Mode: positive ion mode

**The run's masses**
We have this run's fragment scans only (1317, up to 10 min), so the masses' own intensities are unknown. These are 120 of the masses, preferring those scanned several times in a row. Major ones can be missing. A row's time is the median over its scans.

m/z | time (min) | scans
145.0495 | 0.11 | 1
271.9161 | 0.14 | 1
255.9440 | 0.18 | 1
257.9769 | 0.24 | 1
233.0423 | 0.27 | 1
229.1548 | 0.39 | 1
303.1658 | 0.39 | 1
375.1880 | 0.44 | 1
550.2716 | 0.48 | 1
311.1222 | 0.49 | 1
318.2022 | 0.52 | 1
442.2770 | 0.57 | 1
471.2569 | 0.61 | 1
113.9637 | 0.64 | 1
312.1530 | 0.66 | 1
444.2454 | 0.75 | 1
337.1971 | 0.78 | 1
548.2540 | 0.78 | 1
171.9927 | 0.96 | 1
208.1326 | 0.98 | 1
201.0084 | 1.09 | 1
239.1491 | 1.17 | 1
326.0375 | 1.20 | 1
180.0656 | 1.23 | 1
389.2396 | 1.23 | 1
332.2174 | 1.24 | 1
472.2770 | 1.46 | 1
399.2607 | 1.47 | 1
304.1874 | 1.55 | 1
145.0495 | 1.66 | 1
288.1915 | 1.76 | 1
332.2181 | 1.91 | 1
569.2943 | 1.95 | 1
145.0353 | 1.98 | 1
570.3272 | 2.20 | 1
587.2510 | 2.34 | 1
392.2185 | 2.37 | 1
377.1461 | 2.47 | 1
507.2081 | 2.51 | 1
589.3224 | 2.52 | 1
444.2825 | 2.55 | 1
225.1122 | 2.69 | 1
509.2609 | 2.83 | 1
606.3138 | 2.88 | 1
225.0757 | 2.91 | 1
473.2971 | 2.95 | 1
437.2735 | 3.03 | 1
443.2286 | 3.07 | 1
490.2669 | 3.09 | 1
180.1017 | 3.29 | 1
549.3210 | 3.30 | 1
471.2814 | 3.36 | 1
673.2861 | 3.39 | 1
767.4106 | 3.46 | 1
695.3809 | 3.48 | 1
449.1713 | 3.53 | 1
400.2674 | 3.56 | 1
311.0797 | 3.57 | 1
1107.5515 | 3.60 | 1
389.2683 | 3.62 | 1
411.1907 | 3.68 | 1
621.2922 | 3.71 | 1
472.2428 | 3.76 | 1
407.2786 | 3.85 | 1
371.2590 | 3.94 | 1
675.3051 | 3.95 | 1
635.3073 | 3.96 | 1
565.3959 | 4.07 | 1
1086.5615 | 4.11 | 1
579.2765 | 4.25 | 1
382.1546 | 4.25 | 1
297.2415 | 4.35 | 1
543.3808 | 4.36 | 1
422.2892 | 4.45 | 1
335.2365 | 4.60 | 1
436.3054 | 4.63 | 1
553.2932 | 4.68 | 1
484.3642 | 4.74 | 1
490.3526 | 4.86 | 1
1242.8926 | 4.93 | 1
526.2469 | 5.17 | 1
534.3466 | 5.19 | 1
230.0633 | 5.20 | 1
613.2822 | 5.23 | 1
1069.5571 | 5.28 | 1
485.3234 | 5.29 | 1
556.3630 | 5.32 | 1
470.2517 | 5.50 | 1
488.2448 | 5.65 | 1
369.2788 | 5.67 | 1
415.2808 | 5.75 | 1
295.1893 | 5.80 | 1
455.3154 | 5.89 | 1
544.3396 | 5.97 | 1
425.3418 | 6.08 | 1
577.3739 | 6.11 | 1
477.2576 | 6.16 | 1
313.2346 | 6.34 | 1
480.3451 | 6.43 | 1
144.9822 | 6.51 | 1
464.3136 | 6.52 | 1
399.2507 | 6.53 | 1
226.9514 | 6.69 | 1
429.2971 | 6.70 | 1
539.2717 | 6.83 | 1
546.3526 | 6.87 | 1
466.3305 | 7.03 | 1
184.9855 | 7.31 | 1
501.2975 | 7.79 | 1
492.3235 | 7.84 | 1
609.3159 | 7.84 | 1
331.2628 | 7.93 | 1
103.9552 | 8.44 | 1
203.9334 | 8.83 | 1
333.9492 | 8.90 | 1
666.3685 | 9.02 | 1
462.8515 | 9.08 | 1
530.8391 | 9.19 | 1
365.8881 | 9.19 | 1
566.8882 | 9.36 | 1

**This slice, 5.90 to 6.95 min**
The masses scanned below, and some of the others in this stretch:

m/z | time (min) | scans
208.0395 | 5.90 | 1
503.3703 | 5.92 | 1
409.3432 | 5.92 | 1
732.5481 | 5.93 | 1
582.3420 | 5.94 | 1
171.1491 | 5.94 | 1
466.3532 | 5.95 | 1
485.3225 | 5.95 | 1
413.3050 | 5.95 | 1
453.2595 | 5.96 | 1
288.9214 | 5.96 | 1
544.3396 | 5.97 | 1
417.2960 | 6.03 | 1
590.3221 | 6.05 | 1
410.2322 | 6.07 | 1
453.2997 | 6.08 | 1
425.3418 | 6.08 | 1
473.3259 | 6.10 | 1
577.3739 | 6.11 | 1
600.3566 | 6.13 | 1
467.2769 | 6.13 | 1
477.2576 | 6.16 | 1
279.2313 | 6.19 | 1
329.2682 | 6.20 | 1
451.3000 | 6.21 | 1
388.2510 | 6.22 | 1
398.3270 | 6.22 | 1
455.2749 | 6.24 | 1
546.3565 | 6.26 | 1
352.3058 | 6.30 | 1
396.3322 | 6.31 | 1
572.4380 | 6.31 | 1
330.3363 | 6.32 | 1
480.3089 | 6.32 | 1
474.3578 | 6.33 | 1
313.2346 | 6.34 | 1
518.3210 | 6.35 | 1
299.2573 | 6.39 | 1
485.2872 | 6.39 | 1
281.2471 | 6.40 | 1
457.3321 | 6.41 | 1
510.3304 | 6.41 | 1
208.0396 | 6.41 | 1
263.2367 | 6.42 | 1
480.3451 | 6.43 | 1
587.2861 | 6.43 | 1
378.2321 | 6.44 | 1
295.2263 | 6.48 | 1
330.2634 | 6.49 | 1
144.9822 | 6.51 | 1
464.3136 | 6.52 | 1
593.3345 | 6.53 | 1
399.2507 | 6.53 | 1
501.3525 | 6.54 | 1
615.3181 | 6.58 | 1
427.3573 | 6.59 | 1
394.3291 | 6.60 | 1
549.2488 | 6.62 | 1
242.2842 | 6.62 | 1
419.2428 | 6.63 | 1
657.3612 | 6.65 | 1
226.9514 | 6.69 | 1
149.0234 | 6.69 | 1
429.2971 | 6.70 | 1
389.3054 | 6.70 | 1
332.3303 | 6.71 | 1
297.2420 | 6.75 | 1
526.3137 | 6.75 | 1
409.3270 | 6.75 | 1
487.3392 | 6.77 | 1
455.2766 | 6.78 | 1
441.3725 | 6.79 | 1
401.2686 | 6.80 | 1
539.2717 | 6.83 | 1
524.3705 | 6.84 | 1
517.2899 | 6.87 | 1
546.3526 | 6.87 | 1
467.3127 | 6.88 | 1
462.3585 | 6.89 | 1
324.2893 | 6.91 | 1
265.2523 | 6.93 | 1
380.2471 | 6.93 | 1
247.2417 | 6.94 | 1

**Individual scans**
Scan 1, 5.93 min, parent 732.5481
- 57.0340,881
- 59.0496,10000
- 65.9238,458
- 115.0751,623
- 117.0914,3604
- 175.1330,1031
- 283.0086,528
[M+NH4]+ of C36H74O13, probably PPG (12), CC(O)COC(C)COC(C)COC(C)COC(C)COC(C)COC(C)COC(C)COC(C)COC(C)COC(C)COC(C)CO. Confidence 0.80. Class: Organooxygen compounds.
Peak formulas, by exact mass:
175.1330 = C9H19O3+
117.0914 = C6H13O2+
115.0751 = C6H11O2+
59.0496 = C3H7O+
57.0340 = C3H5O+
Structure candidates for C36H74O13 [M+NH4]+, most likely first:
PPG (12), CC(O)COC(C)COC(C)COC(C)COC(C)COC(C)COC(C)COC(C)COC(C)COC(C)COC(C)COC(C)CO (80%)
none of these (20%)

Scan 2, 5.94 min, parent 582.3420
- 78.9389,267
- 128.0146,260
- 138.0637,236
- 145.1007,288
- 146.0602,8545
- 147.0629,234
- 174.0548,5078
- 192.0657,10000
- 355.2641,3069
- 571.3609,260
C34H48NO7+; most likely C34H47NO7 as [M+H]+. No structure assigned. Confidence 0.96. Class: Steroids and steroid derivatives.
Peak formulas, by exact mass:
355.2641 = C24H35O2+
192.0657 = C10H10NO3+
174.0548 = C10H8NO2+
146.0602 = C9H8NO+
Structure candidates for C34H47NO7 [M+H]+, most likely first:
CC(CCC(=O)O)C1CCC2C3C(O)CC4CC(OC(=O)CC5C(=O)Nc6ccccc65)CCC4(C)C3CC(O)C12C (in silico) (17%)
none of these (83%)

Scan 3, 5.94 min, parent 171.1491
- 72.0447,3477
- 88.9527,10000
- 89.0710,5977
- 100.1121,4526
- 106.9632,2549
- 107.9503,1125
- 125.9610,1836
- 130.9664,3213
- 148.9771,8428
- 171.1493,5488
C9H19N2O+; most likely C9H18N2O as [M+H]+. No structure assigned. Some main peaks are unassigned, so the spectrum may be mixed.

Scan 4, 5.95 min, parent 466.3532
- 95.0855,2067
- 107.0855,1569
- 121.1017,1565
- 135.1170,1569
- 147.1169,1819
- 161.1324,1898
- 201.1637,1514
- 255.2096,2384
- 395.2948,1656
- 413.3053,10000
C27H48NO5+; most likely C27H44O5 as [M+NH4]+. No structure assigned. Confidence 0.82. Class: Steroids and steroid derivatives.
Peak formulas, by exact mass:
413.3053 = C27H41O3+ loss of 2 H2O + NH3
395.2948 = C27H39O2+
255.2096 = C19H27+
201.1637 = C15H21+
161.1324 = C12H17+
147.1169 = C11H15+
135.1170 = C10H15+
121.1017 = C9H13+
107.0855 = C8H11+
95.0855 = C7H11+
Structure candidates for C27H44O5 [M+NH4]+, most likely first:
CC(CCC(O)C(C)C(=O)O)C1CCC2C3C(O)C=C4CC(O)CCC4(C)C3CCC12C (11%)
CC(CC=CC(CO)C(=O)O)C1CCC2C3C(O)CC4CC(O)CCC4(C)C3CCC12C (in silico) (4%)
none of these (85%)

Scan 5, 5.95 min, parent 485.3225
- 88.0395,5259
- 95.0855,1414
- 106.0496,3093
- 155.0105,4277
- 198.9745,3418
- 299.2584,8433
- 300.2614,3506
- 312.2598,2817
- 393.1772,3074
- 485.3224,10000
Tentative composition C28H46NaO5+. Another ion of the same compound would help confirm this.

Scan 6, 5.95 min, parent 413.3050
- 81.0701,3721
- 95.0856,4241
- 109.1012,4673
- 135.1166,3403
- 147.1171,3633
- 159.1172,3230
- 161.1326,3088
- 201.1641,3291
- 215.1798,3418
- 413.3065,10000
Comes out with scan 4, and together they fit one molecule, C27H44O5, as [M+NH4]+ there and [M+H-2H2O]+ here. So this ion is probably C27H41O3+.
Peak formulas, by exact mass:
413.3065 = C27H41O3+ precursor
215.1798 = C16H23+
201.1641 = C15H21+
161.1326 = C12H17+
159.1172 = C12H15+
147.1171 = C11H15+
135.1166 = C10H15+
109.1012 = C8H13+
95.0856 = C7H11+
81.0701 = C6H9+

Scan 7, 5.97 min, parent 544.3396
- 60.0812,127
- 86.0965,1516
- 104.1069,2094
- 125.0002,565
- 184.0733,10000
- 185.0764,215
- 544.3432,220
LPC 20:4, C28H50NO7P, [M+H]+; lysophosphatidylcholine by its class-specific fragments.
Peak formulas, by exact mass:
544.3432 = C28H51NO7P+ precursor
184.0733 = C5H15NO4P+
125.0002 = C2H6O4P+
104.1069 = C5H14NO+
86.0965 = C5H12N+

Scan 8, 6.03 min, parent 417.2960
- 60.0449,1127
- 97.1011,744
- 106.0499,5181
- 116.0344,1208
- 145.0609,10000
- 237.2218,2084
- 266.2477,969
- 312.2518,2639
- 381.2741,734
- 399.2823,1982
C21H41N2O6+; most likely C21H40N2O6 as [M+H]+. No structure assigned. Confidence 0.98. Class: Carboxylic acids and derivatives.
Peak formulas, by exact mass:
381.2741 = C21H37N2O4+ loss of 2 H2O
266.2477 = C17H32NO+
237.2218 = C16H29O+
145.0609 = C5H9N2O3+
116.0344 = C4H6NO3+
106.0499 = C3H8NO3+
97.1011 = C7H13+
60.0449 = C2H6NO+
Structure candidates for C21H40N2O6 [M+H]+, most likely first:
CCCCCCCCCCCCCC(O)CC(=O)NCC(=O)NC(CO)C(=O)O (in silico) (15%)
CC(C)CCCCCCCCCCC(O)CC(=O)NCC(=O)NC(CO)C(=O)O (in silico) (6%)
none of these (79%)

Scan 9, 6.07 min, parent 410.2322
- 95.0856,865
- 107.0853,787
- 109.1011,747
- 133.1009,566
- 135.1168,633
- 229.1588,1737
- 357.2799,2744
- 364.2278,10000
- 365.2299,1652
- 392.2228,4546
C25H32NO4+; most likely C25H31NO4 as [M+H]+. No structure assigned. Confidence 0.88.
Peak formulas, by exact mass:
392.2228 = C25H30NO3+ loss of H2O
364.2278 = C24H30NO2+ loss of CH2O2
229.1588 = C16H21O+
135.1168 = C10H15+
133.1009 = C10H13+
109.1011 = C8H13+
107.0853 = C8H11+
95.0856 = C7H11+

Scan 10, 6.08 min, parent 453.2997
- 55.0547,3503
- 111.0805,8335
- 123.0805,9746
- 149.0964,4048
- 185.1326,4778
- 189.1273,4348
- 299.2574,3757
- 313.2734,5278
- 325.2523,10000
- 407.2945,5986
C29H41O4+; most likely C29H40O4 as [M+H]+. No structure assigned. Confidence 0.88.
Peak formulas, by exact mass:
407.2945 = C28H39O2+ loss of CH2O2
325.2523 = C23H33O+
299.2574 = C18H35O3+
189.1273 = C13H17O+
185.1326 = C14H17+
149.0964 = C10H13O+
123.0805 = C8H11O+
111.0805 = C7H11O+
55.0547 = C4H7+

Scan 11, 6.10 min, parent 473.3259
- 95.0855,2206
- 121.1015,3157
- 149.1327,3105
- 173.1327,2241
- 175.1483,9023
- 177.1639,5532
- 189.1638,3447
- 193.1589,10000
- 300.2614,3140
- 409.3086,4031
C29H45O5+; most likely C29H44O5 as [M+H]+. No structure assigned. Confidence 0.95. Class: Prenol lipids.
Peak formulas, by exact mass:
409.3086 = C28H41O2+ loss of CH2O2 + H2O
193.1589 = C13H21O+
189.1638 = C14H21+
177.1639 = C13H21+
175.1483 = C13H19+
173.1327 = C13H17+
149.1327 = C11H17+
121.1015 = C9H13+
95.0855 = C7H11+

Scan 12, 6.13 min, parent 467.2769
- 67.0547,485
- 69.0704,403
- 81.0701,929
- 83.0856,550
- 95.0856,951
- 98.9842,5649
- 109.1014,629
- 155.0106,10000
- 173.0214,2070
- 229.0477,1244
Composition C22H44O8P+; not identified further. Confidence 0.99. Class: Glycerophospholipids.
Peak formulas, by exact mass:
229.0477 = C6H14O7P+
173.0214 = C3H10O6P+
155.0106 = C3H8O5P+
109.1014 = C8H13+
98.9842 = H4O4P+
95.0856 = C7H11+
83.0856 = C6H11+
81.0701 = C6H9+
69.0704 = C5H9+
67.0547 = C5H7+

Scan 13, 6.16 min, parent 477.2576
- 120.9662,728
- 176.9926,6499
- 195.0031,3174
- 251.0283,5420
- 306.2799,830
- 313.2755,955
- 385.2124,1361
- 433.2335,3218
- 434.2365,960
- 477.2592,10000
C21H43NaO8P+; most likely C21H43O8P as [M+Na]+. No structure assigned. Confidence 0.89. Class: Glycerophospholipids. Another ion of the same compound would help confirm this.
Peak formulas, by exact mass:
477.2592 = C21H43NaO8P+ precursor
313.2755 = C19H37O3+
251.0283 = C6H13NaO7P+
195.0031 = C3H9NaO6P+
176.9926 = C3H7NaO5P+

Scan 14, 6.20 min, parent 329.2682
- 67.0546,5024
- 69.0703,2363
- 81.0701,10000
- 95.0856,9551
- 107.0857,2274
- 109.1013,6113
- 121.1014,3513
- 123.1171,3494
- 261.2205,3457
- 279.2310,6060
C19H37O4+; most likely C19H36O4 as [M+H]+. No structure assigned. Confidence 0.86.
Peak formulas, by exact mass:
279.2310 = C18H31O2+
261.2205 = C18H29O+
123.1171 = C9H15+
121.1014 = C9H13+
109.1013 = C8H13+
107.0857 = C8H11+
95.0856 = C7H11+
81.0701 = C6H9+
69.0703 = C5H9+
67.0546 = C5H7+

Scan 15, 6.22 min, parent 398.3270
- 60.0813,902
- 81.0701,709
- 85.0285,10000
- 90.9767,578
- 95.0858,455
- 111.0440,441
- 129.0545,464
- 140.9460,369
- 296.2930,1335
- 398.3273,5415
Composition C23H44NO4+; not identified further. Confidence 1.00. Class: Fatty Acyls.
Peak formulas, by exact mass:
398.3273 = C23H44NO4+ precursor
129.0545 = C6H9O3+
111.0440 = C6H7O2+
95.0858 = C7H11+
85.0285 = C4H5O2+
81.0701 = C6H9+
60.0813 = C3H10N+

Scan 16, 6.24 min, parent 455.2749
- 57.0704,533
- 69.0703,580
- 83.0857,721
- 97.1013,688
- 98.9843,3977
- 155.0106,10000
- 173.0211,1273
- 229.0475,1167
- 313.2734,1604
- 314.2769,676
Comes out with scan 13, and together they fit one molecule, C21H43O8P, as [M+Na]+ there and [M+H]+ here. The ion is then C21H44O8P+.
Peak formulas, by exact mass:
313.2734 = C19H37O3+
229.0475 = C6H14O7P+
173.0211 = C3H10O6P+
155.0106 = C3H8O5P+
98.9843 = H4O4P+
97.1013 = C7H13+
83.0857 = C6H11+
69.0703 = C5H9+
57.0704 = C4H9+

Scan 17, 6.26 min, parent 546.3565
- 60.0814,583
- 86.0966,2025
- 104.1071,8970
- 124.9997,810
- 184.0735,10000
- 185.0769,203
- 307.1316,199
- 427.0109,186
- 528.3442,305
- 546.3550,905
[M+H]+ of LPC 20:3, C28H52NO7P (rule-based lipid annotation).
Peak formulas, by exact mass:
546.3550 = C28H53NO7P+ precursor
184.0735 = C5H15NO4P+
124.9997 = C2H6O4P+
104.1071 = C5H14NO+
86.0966 = C5H12N+
60.0814 = C3H10N+

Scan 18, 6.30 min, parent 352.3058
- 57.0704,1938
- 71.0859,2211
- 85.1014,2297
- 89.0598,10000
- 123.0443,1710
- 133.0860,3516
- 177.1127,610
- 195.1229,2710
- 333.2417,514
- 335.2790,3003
C18H42NO5+; most likely C18H38O5 as [M+NH4]+. No structure assigned. Confidence 0.96. Class: Organooxygen compounds.
Peak formulas, by exact mass:
335.2790 = C18H39O5+ loss of NH3
195.1229 = C8H19O5+
85.1014 = C6H13+
71.0859 = C5H11+
57.0704 = C4H9+
Structure candidates for C18H38O5 [M+NH4]+, most likely first:
2-[2-[2-(2-decoxyethoxy)ethoxy]ethoxy]ethanol, CCCCCCCCCCOCCOCCOCCOCCO (37%)
2-[2-[2-[2-(8-methylnonoxy)ethoxy]ethoxy]ethoxy]ethanol, CC(C)CCCCCCCOCCOCCOCCOCCO (5%)
none of these (58%)

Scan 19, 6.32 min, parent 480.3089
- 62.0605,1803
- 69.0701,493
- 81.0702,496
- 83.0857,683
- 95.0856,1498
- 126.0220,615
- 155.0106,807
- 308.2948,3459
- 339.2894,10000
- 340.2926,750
[M+H]+ of LPE 18:1, C23H46NO7P (rule-based lipid annotation). The chain is known only by its carbons and double bonds.
Peak formulas, by exact mass:
339.2894 = C21H39O3+
308.2948 = C20H38NO+
155.0106 = C3H8O5P+
95.0856 = C7H11+
83.0857 = C6H11+
81.0702 = C6H9+
69.0701 = C5H9+
62.0605 = C2H8NO+

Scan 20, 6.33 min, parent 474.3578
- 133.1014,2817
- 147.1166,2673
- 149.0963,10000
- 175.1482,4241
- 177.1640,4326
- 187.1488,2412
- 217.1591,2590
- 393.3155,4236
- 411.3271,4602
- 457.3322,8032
Composition C29H48NO4+; not identified further. Confidence 1.00.
Peak formulas, by exact mass:
457.3322 = C29H45O4+ loss of NH3
411.3271 = C28H43O2+ loss of CH5NO2
393.3155 = C28H41O+
217.1591 = C15H21O+
187.1488 = C14H19+
177.1640 = C13H21+
175.1482 = C13H19+
149.0963 = C10H13O+
147.1166 = C11H15+
133.1014 = C10H13+

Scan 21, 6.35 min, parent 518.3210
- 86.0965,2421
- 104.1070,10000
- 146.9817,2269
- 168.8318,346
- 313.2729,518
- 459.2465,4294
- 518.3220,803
[M+Na]+ of LPC 16:0, C24H50NO7P; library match, given at the level the spectrum supports. The spectrum gives chain length, not branching or attachment site. Belongs to lysophosphatidylcholine.
Peak formulas, by exact mass:
518.3220 = C24H50NNaO7P+ precursor
459.2465 = C21H41NaO7P+ loss of C3H9N
313.2729 = C19H37O3+
146.9817 = C2H5NaO4P+
104.1070 = C5H14NO+
86.0965 = C5H12N+

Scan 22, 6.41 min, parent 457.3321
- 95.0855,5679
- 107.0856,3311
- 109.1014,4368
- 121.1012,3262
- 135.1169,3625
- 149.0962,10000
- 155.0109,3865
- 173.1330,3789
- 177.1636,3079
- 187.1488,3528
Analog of Betulonic acid (C=C(C)C1CCC2(C(=O)O)CCC3(C)C(CCC4C5(C)CCC(=O)C(C)(C)C5CCC43C)C12); mass difference +1.9793, +O -CH2. Ion C29H45O4+, neutral C29H44O4. The formula is firmer than the structure.
Peak formulas, by exact mass:
187.1488 = C14H19+
177.1636 = C13H21+
173.1330 = C13H17+
149.0962 = C10H13O+
135.1169 = C10H15+
121.1012 = C9H13+
109.1014 = C8H13+
107.0856 = C8H11+
95.0855 = C7H11+

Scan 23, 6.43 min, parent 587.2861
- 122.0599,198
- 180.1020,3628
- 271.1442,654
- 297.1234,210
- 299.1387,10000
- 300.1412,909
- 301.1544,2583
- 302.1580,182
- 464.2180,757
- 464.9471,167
C33H39N4O6+; most likely C33H38N4O6 as [M+H]+. No structure assigned. Confidence 0.98. Class: Tetrapyrroles and derivatives.
Peak formulas, by exact mass:
464.2180 = C26H30N3O5+
301.1544 = C17H21N2O3+
299.1387 = C17H19N2O3+
271.1442 = C16H19N2O2+
180.1020 = C10H14NO2+
Structure candidates for C33H38N4O6 [M+H]+, most likely first:
C=CC1=C(C)C(=Cc2[nH]c(Cc3[nH]c(CC4NC(=O)C(C)=C4C=C)c(C)c3CCC(=O)O)c(CCC(=O)O)c2C)NC1=O (44%)
none of these (56%)

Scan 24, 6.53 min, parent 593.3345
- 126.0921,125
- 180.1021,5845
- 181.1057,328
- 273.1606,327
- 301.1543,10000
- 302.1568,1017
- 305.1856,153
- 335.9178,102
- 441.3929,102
Composition C33H45N4O6+; not identified further. Confidence 1.00. Class: Tetrapyrroles and derivatives.
Peak formulas, by exact mass:
301.1543 = C17H21N2O3+
180.1021 = C10H14NO2+

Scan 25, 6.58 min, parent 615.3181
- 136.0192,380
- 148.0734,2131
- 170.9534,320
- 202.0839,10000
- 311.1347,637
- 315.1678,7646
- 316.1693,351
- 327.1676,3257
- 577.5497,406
C33H44N4NaO6+; most likely C33H44N4O6 as [M+Na]+. No structure assigned. Confidence 0.97. Class: Tetrapyrroles and derivatives.
Peak formulas, by exact mass:
311.1347 = C13H19N4O5+
202.0839 = C10H13NNaO2+
148.0734 = C7H11NNaO+
Structure candidates for C33H44N4O6 [M+Na]+, most likely first:
C=CC1=C(C)C(Cc2[nH]c(CC3=C(CCC(=O)O)C(C)C(=CC4NC(=O)C(C)C4CC)N3)c(CCC(=O)O)c2C)NC1=O (14%)
none of these (86%)

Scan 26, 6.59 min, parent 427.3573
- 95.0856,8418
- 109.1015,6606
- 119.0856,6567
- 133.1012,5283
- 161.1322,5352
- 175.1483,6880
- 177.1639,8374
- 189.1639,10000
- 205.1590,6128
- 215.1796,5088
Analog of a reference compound (CC(=CCCC(C)C1CCC2(C)C3=CCC4C(C)(C)C(=O)CCC4(C)C3CCC12C)C(=O)O); mass difference -27.9949, -CO. That gives C29H46O2 ([M+H]+). The scaffold is a hypothesis.
Peak formulas, by exact mass:
215.1796 = C16H23+
205.1590 = C14H21O+
189.1639 = C14H21+
177.1639 = C13H21+
175.1483 = C13H19+
161.1322 = C12H17+
133.1012 = C10H13+
119.0856 = C9H11+
109.1015 = C8H13+
95.0856 = C7H11+

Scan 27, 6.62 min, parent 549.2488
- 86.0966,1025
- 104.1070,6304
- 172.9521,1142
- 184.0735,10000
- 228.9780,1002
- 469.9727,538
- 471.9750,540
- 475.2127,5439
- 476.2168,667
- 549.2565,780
Small ions: 104.1070 C5H14NO+, 86.0966 C5H12N+. Possible markers: 104.1070 (choline).

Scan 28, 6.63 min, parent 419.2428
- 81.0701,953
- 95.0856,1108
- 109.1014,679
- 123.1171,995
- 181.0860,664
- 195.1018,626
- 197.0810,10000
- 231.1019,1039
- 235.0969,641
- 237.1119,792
Composition C24H35O6+; not identified further. Confidence 0.99. Class: Prenol lipids.
Peak formulas, by exact mass:
237.1119 = C13H17O4+
235.0969 = C13H15O4+
231.1019 = C14H15O3+
197.0810 = C10H13O4+
195.1018 = C11H15O3+
181.0860 = C10H13O3+
123.1171 = C9H15+
109.1014 = C8H13+
95.0856 = C7H11+
81.0701 = C6H9+

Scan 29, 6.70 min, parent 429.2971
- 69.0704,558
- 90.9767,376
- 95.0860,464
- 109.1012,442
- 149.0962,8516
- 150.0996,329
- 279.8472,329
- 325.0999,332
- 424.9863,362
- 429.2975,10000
Composition C25H42NaO4+; not identified further. Another ion of the same compound would help confirm this. Confidence 0.97.
Peak formulas, by exact mass:
429.2975 = C25H42NaO4+ precursor
149.0962 = C10H13O+
109.1012 = C8H13+
95.0860 = C7H11+
69.0704 = C5H9+

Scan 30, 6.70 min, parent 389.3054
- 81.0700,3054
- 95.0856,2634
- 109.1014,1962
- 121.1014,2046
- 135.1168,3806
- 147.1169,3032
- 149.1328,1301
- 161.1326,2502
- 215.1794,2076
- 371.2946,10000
Composition C25H41O3+; not identified further. Confidence 1.00. Class: Steroids and steroid derivatives.
Peak formulas, by exact mass:
371.2946 = C25H39O2+ loss of H2O
215.1794 = C16H23+
161.1326 = C12H17+
149.1328 = C11H17+
147.1169 = C11H15+
135.1168 = C10H15+
121.1014 = C9H13+
109.1014 = C8H13+
95.0856 = C7H11+
81.0700 = C6H9+

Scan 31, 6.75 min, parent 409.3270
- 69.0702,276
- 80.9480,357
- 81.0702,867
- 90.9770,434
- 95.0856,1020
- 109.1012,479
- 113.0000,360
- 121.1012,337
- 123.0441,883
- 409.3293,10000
Small ions: 123.0441 C7H7O2+, 121.1012 C9H13+, 109.1012 C8H13+, 95.0856 C7H11+, 81.0702 C6H9+, 69.0702 C5H9+.

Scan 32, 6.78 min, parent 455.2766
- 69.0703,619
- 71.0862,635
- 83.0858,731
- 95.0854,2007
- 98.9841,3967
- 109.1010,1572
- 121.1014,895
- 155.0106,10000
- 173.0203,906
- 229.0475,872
Composition C21H44O8P+; not identified further. Confidence 0.98. Class: Glycerophospholipids.
Peak formulas, by exact mass:
229.0475 = C6H14O7P+
173.0203 = C3H10O6P+
155.0106 = C3H8O5P+
121.1014 = C9H13+
109.1010 = C8H13+
98.9841 = H4O4P+
95.0854 = C7H11+
83.0858 = C6H11+
71.0862 = C5H11+
69.0703 = C5H9+

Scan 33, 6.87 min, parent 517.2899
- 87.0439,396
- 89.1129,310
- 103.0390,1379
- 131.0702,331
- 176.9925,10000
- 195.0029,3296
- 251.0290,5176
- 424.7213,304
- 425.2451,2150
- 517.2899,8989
Tentatively the lipid LPG O-18:2 (C24H47O8P, [M+Na]+). Confidence 0.66.
Peak formulas, by exact mass:
517.2899 = C24H47NaO8P+ precursor
251.0290 = C6H13NaO7P+
195.0029 = C3H9NaO6P+
176.9925 = C3H7NaO5P+
103.0390 = C4H7O3+

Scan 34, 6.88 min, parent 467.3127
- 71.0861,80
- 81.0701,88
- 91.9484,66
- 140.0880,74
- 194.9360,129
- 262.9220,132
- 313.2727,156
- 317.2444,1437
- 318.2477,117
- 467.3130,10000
Tentative composition C28H44NaO4+. This scan alone may not settle the call. Confidence 0.69.
Peak formulas, by exact mass:
467.3130 = C28H44NaO4+ precursor
317.2444 = C19H34NaO2+
313.2727 = C19H37O3+
81.0701 = C6H9+
71.0861 = C5H11+

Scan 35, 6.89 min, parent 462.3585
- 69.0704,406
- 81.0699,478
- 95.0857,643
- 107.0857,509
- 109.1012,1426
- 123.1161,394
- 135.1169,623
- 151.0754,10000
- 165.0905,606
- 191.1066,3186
C28H48NO4+; most likely C28H44O4 as [M+NH4]+. No structure assigned. Confidence 0.90. Class: Prenol lipids.
Peak formulas, by exact mass:
191.1066 = C12H15O2+
165.0905 = C10H13O2+
151.0754 = C9H11O2+
135.1169 = C10H15+
109.1012 = C8H13+
107.0857 = C8H11+
95.0857 = C7H11+
81.0699 = C6H9+
69.0704 = C5H9+

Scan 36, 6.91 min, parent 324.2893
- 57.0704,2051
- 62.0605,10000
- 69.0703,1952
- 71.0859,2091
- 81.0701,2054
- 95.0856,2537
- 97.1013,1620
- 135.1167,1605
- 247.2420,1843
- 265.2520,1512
N-acylethanolamine; NAE 18:2; C20H37NO2; [M+H]+.
Peak formulas, by exact mass:
265.2520 = C18H33O+ loss of C2H5NO
247.2420 = C18H31+ loss of C2H7NO2
135.1167 = C10H15+
97.1013 = C7H13+
95.0856 = C7H11+
81.0701 = C6H9+
71.0859 = C5H11+
69.0703 = C5H9+
62.0605 = C2H8NO+
57.0704 = C4H9+

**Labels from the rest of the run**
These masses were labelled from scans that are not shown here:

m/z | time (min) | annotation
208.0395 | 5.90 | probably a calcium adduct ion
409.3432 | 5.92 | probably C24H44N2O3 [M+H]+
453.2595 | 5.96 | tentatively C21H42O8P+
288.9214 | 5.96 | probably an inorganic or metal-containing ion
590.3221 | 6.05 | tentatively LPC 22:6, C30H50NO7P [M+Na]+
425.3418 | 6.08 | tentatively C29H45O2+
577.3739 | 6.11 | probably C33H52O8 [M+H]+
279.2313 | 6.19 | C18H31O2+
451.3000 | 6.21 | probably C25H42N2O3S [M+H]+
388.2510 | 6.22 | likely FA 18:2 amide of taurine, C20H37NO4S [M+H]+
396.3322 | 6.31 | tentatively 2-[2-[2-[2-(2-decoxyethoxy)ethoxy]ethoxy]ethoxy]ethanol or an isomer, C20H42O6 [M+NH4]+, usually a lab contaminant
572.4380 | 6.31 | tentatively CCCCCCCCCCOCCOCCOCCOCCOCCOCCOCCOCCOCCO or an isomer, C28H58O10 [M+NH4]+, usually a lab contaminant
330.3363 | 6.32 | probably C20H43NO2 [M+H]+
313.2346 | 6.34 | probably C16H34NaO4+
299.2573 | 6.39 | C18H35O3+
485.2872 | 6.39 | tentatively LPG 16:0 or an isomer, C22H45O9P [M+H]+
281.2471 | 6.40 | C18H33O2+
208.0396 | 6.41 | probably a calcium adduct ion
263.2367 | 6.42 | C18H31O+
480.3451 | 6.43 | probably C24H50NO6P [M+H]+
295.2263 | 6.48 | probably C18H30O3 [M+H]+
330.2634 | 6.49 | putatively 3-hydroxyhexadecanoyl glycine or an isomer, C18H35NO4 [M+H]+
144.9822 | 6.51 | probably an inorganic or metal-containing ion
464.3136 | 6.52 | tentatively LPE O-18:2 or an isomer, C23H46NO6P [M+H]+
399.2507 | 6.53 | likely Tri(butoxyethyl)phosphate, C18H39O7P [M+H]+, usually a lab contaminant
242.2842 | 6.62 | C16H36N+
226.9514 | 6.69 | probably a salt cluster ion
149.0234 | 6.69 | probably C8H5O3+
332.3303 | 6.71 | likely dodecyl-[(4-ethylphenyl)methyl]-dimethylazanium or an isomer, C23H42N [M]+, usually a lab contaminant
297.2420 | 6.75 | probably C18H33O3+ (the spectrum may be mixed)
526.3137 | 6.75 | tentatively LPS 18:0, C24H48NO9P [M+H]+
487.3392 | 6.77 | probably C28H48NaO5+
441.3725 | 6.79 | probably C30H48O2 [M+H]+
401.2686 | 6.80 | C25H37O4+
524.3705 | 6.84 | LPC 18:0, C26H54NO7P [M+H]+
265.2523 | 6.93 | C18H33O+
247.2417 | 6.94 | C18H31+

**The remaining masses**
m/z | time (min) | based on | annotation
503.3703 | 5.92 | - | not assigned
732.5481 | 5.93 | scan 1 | likely PPG (12), C36H74O13 [M+NH4]+, usually a lab contaminant
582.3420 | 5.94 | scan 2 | probably C34H47NO7 [M+H]+
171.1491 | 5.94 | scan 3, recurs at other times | probably C9H18N2O [M+H]+ (the spectrum may be mixed) (perhaps background, or a peak's tail)
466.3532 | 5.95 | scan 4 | probably C27H44O5 [M+NH4]+
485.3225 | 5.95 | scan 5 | tentatively C28H46NaO5+
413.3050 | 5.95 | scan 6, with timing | probably [M+H-2H2O]+ of the molecule that gives 466.3532 (C27H44O5)
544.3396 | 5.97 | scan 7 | LPC 20:4, C28H50NO7P [M+H]+
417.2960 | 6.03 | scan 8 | probably C21H40N2O6 [M+H]+
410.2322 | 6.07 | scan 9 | probably C25H31NO4 [M+H]+
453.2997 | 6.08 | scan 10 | probably C29H40O4 [M+H]+
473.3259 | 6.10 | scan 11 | probably C29H44O5 [M+H]+
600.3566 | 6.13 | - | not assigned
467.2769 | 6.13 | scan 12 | C22H44O8P+
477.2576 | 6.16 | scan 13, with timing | probably [M+Na]+ of the molecule that gives 455.2749 (C21H43O8P)
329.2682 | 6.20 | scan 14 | probably C19H36O4 [M+H]+
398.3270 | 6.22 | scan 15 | C23H44NO4+
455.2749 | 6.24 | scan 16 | probably C21H43O8P [M+H]+
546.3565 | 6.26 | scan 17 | LPC 20:3, C28H52NO7P [M+H]+
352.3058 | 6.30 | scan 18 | probably C18H38O5 [M+NH4]+
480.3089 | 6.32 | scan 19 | LPE 18:1, C23H46NO7P [M+H]+
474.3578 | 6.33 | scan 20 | C29H48NO4+
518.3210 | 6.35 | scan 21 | putatively LPC 16:0, C24H50NO7P [M+Na]+
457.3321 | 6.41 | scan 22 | C29H45O4+
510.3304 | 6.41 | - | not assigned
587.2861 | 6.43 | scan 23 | probably C33H38N4O6 [M+H]+
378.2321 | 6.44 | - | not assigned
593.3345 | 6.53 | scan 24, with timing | probably [M+H]+ of the molecule that gives 615.3181 (C33H44N4O6)
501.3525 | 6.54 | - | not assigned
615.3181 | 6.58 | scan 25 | probably C33H44N4O6 [M+Na]+
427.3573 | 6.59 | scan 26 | probably C29H46O2 [M+H]+
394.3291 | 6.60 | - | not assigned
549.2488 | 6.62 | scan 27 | not assigned
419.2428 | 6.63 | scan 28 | C24H35O6+
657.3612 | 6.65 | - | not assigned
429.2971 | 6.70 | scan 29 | probably C25H42NaO4+
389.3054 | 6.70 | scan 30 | C25H41O3+
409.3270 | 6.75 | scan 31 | not assigned
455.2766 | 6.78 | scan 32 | C21H44O8P+
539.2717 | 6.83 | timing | probably [M+2Na-H]+ of the molecule that gives 517.2899 (tentatively LPG O-18:2)
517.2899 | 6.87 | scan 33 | tentatively LPG O-18:2, C24H47O8P [M+Na]+
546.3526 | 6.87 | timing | probably [M+Na]+ of the molecule that gives 524.3705 (LPC 18:0)
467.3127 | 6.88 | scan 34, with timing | probably [M+Na]+ of the molecule that gives 462.3585 (C28H44O4)
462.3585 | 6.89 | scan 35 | probably C28H44O4 [M+NH4]+
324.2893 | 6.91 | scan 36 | NAE 18:2, C20H37NO2 [M+H]+
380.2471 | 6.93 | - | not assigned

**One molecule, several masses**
- At 5.95 min, 2 masses probably come from one molecule, C27H44O5: 466.3532 [M+NH4]+ and 413.3050 [M+H-2H2O]+.
- At 6.24 min, 2 masses probably come from one molecule, C21H43O8P: 455.2749 [M+H]+ and 477.2576 [M+Na]+.
- At 6.58 min, 2 masses probably come from one molecule, C33H44N4O6: 615.3181 [M+Na]+ and 593.3345 [M+H]+.
- At 6.84 min, 2 masses probably come from one molecule, LPC 18:0 (C26H54NO7P): 524.3705 [M+H]+ and 546.3526 [M+Na]+.
- At 6.87 min, 2 masses probably come from one molecule, tentatively LPG O-18:2 (C24H47O8P): 517.2899 [M+Na]+ and 539.2717 [M+2Na-H]+.
- At 6.89 min, 2 masses probably come from one molecule, C28H44O4: 462.3585 [M+NH4]+ and 467.3127 [M+Na]+.